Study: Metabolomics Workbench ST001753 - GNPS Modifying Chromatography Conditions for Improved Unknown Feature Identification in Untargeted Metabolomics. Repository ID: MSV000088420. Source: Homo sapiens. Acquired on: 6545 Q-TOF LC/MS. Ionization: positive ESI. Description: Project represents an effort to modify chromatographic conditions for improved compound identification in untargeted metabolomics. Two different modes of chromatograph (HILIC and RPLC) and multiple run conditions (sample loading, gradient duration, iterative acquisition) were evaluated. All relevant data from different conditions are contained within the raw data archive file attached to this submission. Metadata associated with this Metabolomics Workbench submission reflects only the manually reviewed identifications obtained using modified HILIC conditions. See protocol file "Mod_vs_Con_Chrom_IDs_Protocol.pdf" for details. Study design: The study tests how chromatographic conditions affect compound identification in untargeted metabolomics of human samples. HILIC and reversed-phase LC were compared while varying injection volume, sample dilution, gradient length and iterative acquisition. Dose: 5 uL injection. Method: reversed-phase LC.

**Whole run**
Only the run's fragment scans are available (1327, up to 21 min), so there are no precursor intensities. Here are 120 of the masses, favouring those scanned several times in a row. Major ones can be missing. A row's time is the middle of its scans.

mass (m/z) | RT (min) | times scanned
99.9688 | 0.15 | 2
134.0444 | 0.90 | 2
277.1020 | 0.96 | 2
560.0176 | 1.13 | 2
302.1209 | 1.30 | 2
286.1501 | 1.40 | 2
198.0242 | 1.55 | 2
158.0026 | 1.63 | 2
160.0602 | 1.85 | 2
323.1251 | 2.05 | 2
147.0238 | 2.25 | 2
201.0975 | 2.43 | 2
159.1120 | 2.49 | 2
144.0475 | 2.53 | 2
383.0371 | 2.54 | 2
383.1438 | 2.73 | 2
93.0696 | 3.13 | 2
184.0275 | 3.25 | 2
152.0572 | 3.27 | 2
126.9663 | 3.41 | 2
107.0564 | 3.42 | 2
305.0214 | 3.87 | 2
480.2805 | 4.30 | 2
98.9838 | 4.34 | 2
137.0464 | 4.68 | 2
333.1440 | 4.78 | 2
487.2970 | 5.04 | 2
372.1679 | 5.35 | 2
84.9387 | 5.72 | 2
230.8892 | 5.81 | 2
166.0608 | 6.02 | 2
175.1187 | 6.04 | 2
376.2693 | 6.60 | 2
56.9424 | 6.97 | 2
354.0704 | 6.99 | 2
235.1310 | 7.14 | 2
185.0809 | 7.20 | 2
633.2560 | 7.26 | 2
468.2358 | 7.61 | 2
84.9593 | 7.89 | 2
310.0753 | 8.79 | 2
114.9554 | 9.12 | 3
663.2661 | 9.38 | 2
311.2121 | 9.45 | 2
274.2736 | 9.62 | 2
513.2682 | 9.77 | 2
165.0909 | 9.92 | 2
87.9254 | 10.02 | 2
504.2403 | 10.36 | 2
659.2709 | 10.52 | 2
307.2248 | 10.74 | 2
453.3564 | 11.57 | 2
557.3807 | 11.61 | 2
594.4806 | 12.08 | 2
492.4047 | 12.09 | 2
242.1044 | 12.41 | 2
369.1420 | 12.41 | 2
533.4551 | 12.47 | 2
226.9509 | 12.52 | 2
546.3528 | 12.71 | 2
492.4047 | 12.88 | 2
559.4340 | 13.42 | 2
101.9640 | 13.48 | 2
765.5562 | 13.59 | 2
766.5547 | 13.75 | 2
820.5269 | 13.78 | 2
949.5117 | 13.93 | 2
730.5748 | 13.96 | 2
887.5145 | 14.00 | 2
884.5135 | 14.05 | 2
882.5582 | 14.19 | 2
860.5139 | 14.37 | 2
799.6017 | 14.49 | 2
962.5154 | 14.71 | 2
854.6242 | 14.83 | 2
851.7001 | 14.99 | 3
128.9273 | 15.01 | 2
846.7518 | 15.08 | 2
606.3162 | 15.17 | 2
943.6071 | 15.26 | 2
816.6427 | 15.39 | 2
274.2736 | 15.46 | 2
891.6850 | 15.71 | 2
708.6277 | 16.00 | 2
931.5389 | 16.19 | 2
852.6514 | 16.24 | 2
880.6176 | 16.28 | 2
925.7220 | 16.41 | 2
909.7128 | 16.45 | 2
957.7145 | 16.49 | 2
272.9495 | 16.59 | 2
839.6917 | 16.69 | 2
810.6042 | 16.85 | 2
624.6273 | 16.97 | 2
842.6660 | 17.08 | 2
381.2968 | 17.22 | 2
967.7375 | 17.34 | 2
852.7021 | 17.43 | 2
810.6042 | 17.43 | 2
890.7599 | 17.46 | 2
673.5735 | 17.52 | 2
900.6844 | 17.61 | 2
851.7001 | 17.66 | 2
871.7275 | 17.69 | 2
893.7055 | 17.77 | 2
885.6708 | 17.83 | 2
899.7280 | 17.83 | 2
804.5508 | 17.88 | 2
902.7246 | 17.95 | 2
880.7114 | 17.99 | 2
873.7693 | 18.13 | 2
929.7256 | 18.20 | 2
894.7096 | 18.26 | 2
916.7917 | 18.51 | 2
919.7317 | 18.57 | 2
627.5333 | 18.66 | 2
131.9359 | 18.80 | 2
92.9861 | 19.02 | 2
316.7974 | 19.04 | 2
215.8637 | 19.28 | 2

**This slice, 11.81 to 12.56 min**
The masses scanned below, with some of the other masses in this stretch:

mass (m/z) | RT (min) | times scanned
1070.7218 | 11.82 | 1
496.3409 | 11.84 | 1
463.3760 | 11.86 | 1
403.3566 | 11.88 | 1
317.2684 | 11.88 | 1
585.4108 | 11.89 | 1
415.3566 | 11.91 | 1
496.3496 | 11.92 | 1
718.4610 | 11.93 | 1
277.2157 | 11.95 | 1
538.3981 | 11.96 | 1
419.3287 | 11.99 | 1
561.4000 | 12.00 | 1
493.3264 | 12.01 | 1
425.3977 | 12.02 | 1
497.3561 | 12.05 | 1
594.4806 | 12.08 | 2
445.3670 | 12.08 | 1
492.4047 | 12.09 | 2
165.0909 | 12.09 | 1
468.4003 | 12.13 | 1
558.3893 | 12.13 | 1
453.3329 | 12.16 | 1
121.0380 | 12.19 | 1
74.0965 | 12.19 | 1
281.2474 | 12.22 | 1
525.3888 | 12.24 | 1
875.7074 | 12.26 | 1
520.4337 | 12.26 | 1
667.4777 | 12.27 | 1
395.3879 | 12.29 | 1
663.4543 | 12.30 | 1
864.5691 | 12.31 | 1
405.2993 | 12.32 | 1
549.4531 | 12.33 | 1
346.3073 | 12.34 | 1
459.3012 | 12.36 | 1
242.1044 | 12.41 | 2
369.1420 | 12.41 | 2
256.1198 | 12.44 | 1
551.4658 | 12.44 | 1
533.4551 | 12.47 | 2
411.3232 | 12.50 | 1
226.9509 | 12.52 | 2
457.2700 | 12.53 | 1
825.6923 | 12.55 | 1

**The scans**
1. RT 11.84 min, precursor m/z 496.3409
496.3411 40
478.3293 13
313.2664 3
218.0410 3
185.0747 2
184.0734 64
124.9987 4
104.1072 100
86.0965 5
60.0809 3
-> Lipid: LPC 16:0 (C24H50NO7P, [M+H]+).
Fragment ions:
- 496.3411 = C24H51NO7P+ (precursor)
- 478.3293 = C24H49NO6P+ loss of H2O
- 184.0734 = C5H15NO4P+
- 104.1072 = C5H14NO+
- 86.0965 = C5H12N+

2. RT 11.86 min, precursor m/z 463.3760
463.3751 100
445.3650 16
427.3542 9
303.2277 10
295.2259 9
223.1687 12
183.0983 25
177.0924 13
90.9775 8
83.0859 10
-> Mass differences fit H2O to 445.3650, 2 H2O to 427.3542. Small ions: 83.0859 C6H11+.

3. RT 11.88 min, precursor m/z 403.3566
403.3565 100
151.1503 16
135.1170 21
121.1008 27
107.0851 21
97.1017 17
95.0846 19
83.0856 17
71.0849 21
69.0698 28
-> Level 4: C27H47O2+.
Fragment ions:
- 403.3565 = C27H47O2+ (precursor)
- 135.1170 = C10H15+
- 121.1008 = C9H13+
- 107.0851 = C8H11+
- 97.1017 = C7H13+
- 95.0846 = C7H11+
- 83.0856 = C6H11+
- 71.0849 = C5H11+
- 69.0698 = C5H9+

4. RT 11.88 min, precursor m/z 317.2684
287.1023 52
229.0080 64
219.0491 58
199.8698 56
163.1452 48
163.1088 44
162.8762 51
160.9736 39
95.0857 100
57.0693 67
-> Tentatively the lipid MG 15:0 (C18H36O4, [M+H]+). Much of the strong signal is not assigned to this ion.

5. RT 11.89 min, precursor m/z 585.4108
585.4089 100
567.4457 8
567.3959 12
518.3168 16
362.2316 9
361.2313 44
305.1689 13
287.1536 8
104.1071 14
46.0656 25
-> Small ions: 104.1071 C5H14NO+, 46.0656 C2H8N+.

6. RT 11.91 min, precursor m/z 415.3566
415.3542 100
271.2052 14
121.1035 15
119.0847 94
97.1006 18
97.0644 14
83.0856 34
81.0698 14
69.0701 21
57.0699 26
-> Tentative composition C28H47O2+.
Fragment ions:
- 415.3542 = C28H47O2+ (precursor)
- 271.2052 = C19H27O+
- 119.0847 = C9H11+
- 97.1006 = C7H13+
- 97.0644 = C6H9O+
- 83.0856 = C6H11+
- 81.0698 = C6H9+
- 69.0701 = C5H9+
- 57.0699 = C4H9+

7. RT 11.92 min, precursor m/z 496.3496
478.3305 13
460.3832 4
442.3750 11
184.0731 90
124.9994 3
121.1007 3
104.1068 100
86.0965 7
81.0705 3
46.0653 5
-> Small ions: 104.1068 C5H14NO+, 86.0965 C5H12N+, 46.0653 C2H8N+.

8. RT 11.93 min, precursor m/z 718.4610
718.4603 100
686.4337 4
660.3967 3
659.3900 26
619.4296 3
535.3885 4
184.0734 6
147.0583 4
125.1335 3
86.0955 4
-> Mass differences fit CH4O to 686.4337, C3H9N to 659.3900. Small ions: 125.1335 C9H17+, 86.0955 C5H12N+.

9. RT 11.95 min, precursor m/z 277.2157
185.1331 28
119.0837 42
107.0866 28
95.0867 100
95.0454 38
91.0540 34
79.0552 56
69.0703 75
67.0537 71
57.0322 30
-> Ion formula C18H29O2+; adduct and structure open.
Fragment ions:
- 107.0866 = C8H11+
- 91.0540 = C7H7+
- 79.0552 = C6H7+
- 69.0703 = C5H9+
- 67.0537 = C5H7+
- 57.0322 = C3H5O+

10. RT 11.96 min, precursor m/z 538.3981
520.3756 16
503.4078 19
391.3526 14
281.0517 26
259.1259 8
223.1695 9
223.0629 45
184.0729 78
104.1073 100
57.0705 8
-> Small ions: 104.1073 C5H14NO+, 57.0705 C4H9+.

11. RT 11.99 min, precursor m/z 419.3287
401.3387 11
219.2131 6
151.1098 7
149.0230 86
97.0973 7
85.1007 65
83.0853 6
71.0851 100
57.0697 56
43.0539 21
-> Ranked ion formulas (unconfirmed): C23H48O4P+ 0.53. The first would be C23H47O4P as [M+H]+. Assuming C23H48O4P+: assigned ions: 85.1007 C6H13+, 83.0853 C6H11+, 71.0851 C5H11+, 57.0697 C4H9+, 43.0539 C3H7+.

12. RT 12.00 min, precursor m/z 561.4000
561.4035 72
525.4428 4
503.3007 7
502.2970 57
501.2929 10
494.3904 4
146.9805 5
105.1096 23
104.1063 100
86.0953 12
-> Small ions: 104.1063 C5H14NO+, 86.0953 C5H12N+.

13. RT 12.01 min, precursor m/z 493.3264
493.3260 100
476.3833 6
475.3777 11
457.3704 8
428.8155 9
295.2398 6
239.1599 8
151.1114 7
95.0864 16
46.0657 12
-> Small ions: 95.0864 C7H11+, 46.0657 C2H8N+.

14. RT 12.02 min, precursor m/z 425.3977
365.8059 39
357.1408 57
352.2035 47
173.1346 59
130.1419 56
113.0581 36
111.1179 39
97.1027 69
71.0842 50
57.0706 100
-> Small ions: 111.1179 C8H15+, 57.0706 C4H9+.

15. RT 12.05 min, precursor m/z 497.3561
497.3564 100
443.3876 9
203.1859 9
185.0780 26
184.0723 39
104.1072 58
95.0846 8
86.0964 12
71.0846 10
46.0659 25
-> Small ions: 104.1072 C5H14NO+, 86.0964 C5H12N+, 71.0846 C5H11+, 46.0659 C2H8N+.

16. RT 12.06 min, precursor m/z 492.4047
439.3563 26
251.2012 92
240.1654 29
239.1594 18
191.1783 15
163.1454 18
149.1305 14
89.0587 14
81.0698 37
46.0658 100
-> Ion formula C30H54NO4+; adduct and structure open.
Fragment ions:
- 439.3563 = C30H47O2+ loss of 2 H2O + NH3
- 251.2012 = C16H27O2+
- 191.1783 = C14H23+
- 81.0698 = C6H9+
- 46.0658 = C2H8N+

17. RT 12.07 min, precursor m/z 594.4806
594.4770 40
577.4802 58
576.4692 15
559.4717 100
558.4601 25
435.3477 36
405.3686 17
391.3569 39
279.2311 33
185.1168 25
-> Mass differences fit H2O to 576.4692, 2 H2O to 558.4601.

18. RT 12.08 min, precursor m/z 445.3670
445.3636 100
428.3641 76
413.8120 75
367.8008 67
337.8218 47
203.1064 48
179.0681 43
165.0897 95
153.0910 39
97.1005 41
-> Tentative composition C29H49O3+. Much of the strong signal is not assigned to this ion.

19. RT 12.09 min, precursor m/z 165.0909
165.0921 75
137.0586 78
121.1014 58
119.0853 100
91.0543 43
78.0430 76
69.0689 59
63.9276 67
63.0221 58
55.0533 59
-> Ion C10H13O2+, likely [M+H]+ of C10H12O2; structure open.
Fragment ions:
- 165.0921 = C10H13O2+ (precursor)
- 137.0586 = C8H9O2+ loss of C2H4
- 121.1014 = C9H13+ loss of CO2
- 119.0853 = C9H11+ loss of CH2O2
- 91.0543 = C7H7+ loss of C3H6O2
- 69.0689 = C5H9+ loss of C5H4O2
- 63.0221 = C5H3+
- 55.0533 = C4H7+

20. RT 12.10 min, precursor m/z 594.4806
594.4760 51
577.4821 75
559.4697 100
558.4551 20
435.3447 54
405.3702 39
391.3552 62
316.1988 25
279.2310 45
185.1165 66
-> No annotation.

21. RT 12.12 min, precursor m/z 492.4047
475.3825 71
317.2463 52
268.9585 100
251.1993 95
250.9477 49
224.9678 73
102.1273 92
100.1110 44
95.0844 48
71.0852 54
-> Tentative composition C30H54NO4+.
Fragment ions:
- 317.2463 = C21H33O2+
- 251.1993 = C16H27O2+
- 102.1273 = C6H16N+
- 100.1110 = C6H14N+
- 95.0844 = C7H11+
- 71.0852 = C5H11+

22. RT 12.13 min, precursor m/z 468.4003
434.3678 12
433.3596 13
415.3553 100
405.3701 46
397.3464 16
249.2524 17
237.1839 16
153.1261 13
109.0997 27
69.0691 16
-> Small ions: 69.0691 C5H9+.

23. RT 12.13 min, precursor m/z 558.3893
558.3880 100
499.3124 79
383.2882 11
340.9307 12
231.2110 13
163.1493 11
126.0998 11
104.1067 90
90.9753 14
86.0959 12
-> Likely the lipid LPC O-20:1 (C28H58NO6P, [M+Na]+).
Fragment ions:
- 558.3880 = C28H58NNaO6P+ (precursor)
- 499.3124 = C25H49NaO6P+ loss of C3H9N
- 231.2110 = C17H27+
- 104.1067 = C5H14NO+
- 86.0959 = C5H12N+

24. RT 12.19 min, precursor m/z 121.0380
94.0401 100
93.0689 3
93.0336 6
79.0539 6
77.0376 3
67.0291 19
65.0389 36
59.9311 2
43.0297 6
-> Small ions: 67.0291 C3H3N2+.

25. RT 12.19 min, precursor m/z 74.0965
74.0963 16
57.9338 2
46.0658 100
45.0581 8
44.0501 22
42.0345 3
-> Ion formula C4H12N+; adduct and structure open. May be an in-source fragment.
Fragment ions:
- 74.0963 = C4H12N+ (precursor)
- 46.0658 = C2H8N+ loss of C2H4
- 44.0501 = C2H6N+ loss of C2H6

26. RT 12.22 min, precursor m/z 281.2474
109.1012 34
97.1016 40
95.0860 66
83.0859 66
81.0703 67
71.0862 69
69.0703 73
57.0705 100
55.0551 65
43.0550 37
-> Ion formula C18H33O2+; adduct and structure open. This scan alone may not settle the call.
Fragment ions:
- 109.1012 = C8H13+
- 97.1016 = C7H13+
- 95.0860 = C7H11+
- 83.0859 = C6H11+
- 81.0703 = C6H9+
- 71.0862 = C5H11+
- 69.0703 = C5H9+
- 57.0705 = C4H9+
- 55.0551 = C4H7+
- 43.0550 = C3H7+

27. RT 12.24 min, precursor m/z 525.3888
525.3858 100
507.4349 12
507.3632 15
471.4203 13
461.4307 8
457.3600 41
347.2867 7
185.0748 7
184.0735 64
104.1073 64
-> Small ions: 104.1073 C5H14NO+.

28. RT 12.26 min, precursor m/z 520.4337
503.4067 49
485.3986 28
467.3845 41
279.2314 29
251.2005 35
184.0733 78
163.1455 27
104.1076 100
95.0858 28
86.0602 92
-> Mass differences fit NH3 to 503.4067. Small ions: 104.1076 C5H14NO+, 95.0858 C7H11+, 86.0602 C4H8NO+.

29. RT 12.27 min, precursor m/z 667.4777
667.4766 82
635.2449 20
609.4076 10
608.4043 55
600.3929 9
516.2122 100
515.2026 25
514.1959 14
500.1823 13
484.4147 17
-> Tentative composition C35H69N2NaO6P+. Another ion of the same compound would help confirm this.

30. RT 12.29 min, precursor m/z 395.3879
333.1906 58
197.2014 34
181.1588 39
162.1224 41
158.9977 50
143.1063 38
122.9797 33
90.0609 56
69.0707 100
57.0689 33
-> Small ions: 162.1224 C6H16N3O2+, 69.0707 C5H9+, 57.0689 C4H9+.

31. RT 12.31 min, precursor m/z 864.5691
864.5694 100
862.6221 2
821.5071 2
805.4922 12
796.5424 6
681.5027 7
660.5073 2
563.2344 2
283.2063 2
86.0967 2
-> Ion C46H84NNaO10P+, likely [M+Na]+ of C46H84NO10P; structure open.
Fragment ions:
- 864.5694 = C46H84NNaO10P+ (precursor)
- 805.4922 = C43H75NaO10P+ loss of C3H9N
- 283.2063 = C20H27O+
- 86.0967 = C5H12N+

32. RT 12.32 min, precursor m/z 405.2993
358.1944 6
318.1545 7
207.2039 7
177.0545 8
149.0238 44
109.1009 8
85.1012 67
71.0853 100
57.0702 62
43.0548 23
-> [M+H]+ of C25H40O4; a weak lead is 2-O-(6-methylheptyl) 1-O-nonyl benzene-1,2-dicarboxylate, CCCCCCCCCOC(=O)c1ccccc1C(=O)OCCCCCC(C)C or something close to it.
Fragment ions:
- 177.0545 = C10H9O3+
- 149.0238 = C8H5O3+
- 109.1009 = C8H13+
- 85.1012 = C6H13+
- 71.0853 = C5H11+
- 57.0702 = C4H9+
- 43.0548 = C3H7+

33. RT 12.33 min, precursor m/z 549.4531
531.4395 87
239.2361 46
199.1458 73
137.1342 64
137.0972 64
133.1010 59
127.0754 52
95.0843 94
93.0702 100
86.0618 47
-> Mass differences fit H2O to 531.4395. Small ions: 133.1010 C10H13+, 93.0702 C7H9+.

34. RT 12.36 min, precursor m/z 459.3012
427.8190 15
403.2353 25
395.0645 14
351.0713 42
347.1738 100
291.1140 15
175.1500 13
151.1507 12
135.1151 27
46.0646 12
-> Tentative composition C30H39N2O2+.

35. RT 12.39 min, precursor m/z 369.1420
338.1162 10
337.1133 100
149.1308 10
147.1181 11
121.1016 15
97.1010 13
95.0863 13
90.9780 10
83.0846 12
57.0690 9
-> Ion C19H30BrO2+, likely [M+H]+ of C19H29BrO2; structure open. Likely class: Fatty Acyls.
Fragment ions:
- 337.1133 = C18H26BrO+ loss of CH4O
- 121.1016 = C9H13+
- 97.1010 = C7H13+
- 95.0863 = C7H11+
- 83.0846 = C6H11+
- 57.0690 = C4H9+
Possible structures for C19H29BrO2 [M+H]+ (probability):
- methyl (5E,17E)-18-bromooctadeca-5,17-dien-15-ynoate, COC(=O)CCCC=CCCCCCCCCC#CC=CBr: 0.38
- other: 0.62

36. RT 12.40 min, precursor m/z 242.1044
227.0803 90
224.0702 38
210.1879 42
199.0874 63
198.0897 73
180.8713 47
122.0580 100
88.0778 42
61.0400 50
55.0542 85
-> Tentative composition C12H12N5O+.
Fragment ions:
- 227.0803 = C11H9N5O+•
- 224.0702 = C12H8N4O+•
- 198.0897 = C11H10N4+•
- 122.0580 = C5H6N4+•
- 55.0542 = C4H7+

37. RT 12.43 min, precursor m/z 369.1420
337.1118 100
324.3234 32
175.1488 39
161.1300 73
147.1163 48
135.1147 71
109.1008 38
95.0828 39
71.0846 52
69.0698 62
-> Tentative composition C19H30BrO2+. This scan alone may not settle the call.

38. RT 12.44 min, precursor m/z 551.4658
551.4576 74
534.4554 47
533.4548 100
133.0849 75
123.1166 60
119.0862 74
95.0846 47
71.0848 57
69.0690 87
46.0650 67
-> Mass differences fit H2O to 533.4548. Small ions: 123.1166 C9H15+, 119.0862 C9H11+, 71.0848 C5H11+, 69.0690 C5H9+, 46.0650 C2H8N+.

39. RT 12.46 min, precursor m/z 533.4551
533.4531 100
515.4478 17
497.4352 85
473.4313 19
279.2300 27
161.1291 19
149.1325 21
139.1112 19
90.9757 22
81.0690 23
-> Tentative composition C34H61O4+.

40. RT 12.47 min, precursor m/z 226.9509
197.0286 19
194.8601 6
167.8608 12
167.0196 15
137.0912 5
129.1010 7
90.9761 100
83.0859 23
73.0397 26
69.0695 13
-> No confident match or formula.

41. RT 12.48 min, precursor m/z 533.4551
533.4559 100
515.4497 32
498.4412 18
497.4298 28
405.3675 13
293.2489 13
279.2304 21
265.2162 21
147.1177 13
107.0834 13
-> Tentative composition C34H61O4+.

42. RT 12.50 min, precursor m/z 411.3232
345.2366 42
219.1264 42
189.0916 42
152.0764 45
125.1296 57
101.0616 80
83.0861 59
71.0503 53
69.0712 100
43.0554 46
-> Small ions: 83.0861 C6H11+.

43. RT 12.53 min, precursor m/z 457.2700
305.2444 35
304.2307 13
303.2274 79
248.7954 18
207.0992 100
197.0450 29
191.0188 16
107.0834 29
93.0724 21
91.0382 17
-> Tentative composition C26H37N2O5+.

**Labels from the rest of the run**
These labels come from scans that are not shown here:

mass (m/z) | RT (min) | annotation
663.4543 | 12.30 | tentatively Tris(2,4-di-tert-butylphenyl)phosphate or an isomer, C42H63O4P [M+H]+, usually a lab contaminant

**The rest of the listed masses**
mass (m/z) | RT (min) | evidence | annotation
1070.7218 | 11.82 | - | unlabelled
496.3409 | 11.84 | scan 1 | LPC 16:0, C24H50NO7P [M+H]+
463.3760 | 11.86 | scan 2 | unlabelled
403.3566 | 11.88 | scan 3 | C27H47O2+
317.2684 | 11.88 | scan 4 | tentatively MG 15:0, C18H36O4 [M+H]+ (the spectrum may be mixed)
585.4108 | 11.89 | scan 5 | unlabelled
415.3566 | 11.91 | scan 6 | tentatively C28H47O2+
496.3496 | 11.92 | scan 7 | unlabelled
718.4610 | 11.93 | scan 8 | unlabelled
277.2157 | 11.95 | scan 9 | C18H29O2+
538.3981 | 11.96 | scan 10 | unlabelled
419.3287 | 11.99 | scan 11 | unlabelled
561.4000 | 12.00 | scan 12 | unlabelled
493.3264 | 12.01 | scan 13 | unlabelled
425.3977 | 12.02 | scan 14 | unlabelled
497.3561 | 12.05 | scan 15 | unlabelled
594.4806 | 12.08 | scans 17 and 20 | unlabelled
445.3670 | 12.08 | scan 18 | tentatively C29H49O3+ (the spectrum may be mixed)
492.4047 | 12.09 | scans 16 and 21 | C30H54NO4+
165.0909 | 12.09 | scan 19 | probably C10H12O2 [M+H]+
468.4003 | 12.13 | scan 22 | unlabelled
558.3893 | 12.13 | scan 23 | likely LPC O-20:1, C28H58NO6P [M+Na]+
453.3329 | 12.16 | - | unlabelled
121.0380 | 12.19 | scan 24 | unlabelled
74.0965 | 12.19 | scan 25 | probably C4H12N+
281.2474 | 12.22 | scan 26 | probably C18H33O2+
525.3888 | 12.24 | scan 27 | unlabelled
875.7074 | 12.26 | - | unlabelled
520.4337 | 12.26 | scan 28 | unlabelled
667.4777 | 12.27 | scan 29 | tentatively C35H69N2NaO6P+
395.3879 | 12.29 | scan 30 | unlabelled
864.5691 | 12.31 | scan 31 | probably C46H84NO10P [M+Na]+
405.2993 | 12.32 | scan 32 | tentatively 2-O-(6-methylheptyl) 1-O-nonyl benzene-1,2-dicarboxylate or an isomer, C25H40O4 [M+H]+, usually a lab contaminant
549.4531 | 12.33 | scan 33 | unlabelled
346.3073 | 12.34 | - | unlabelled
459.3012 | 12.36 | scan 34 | tentatively C30H39N2O2+
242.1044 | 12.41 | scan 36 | tentatively C12H12N5O+
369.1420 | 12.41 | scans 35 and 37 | probably C19H29BrO2 [M+H]+
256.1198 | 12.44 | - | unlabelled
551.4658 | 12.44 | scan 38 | unlabelled
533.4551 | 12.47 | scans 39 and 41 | tentatively C34H61O4+
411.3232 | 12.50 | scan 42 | unlabelled
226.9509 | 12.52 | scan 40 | unlabelled
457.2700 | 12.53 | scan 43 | tentatively C26H37N2O5+
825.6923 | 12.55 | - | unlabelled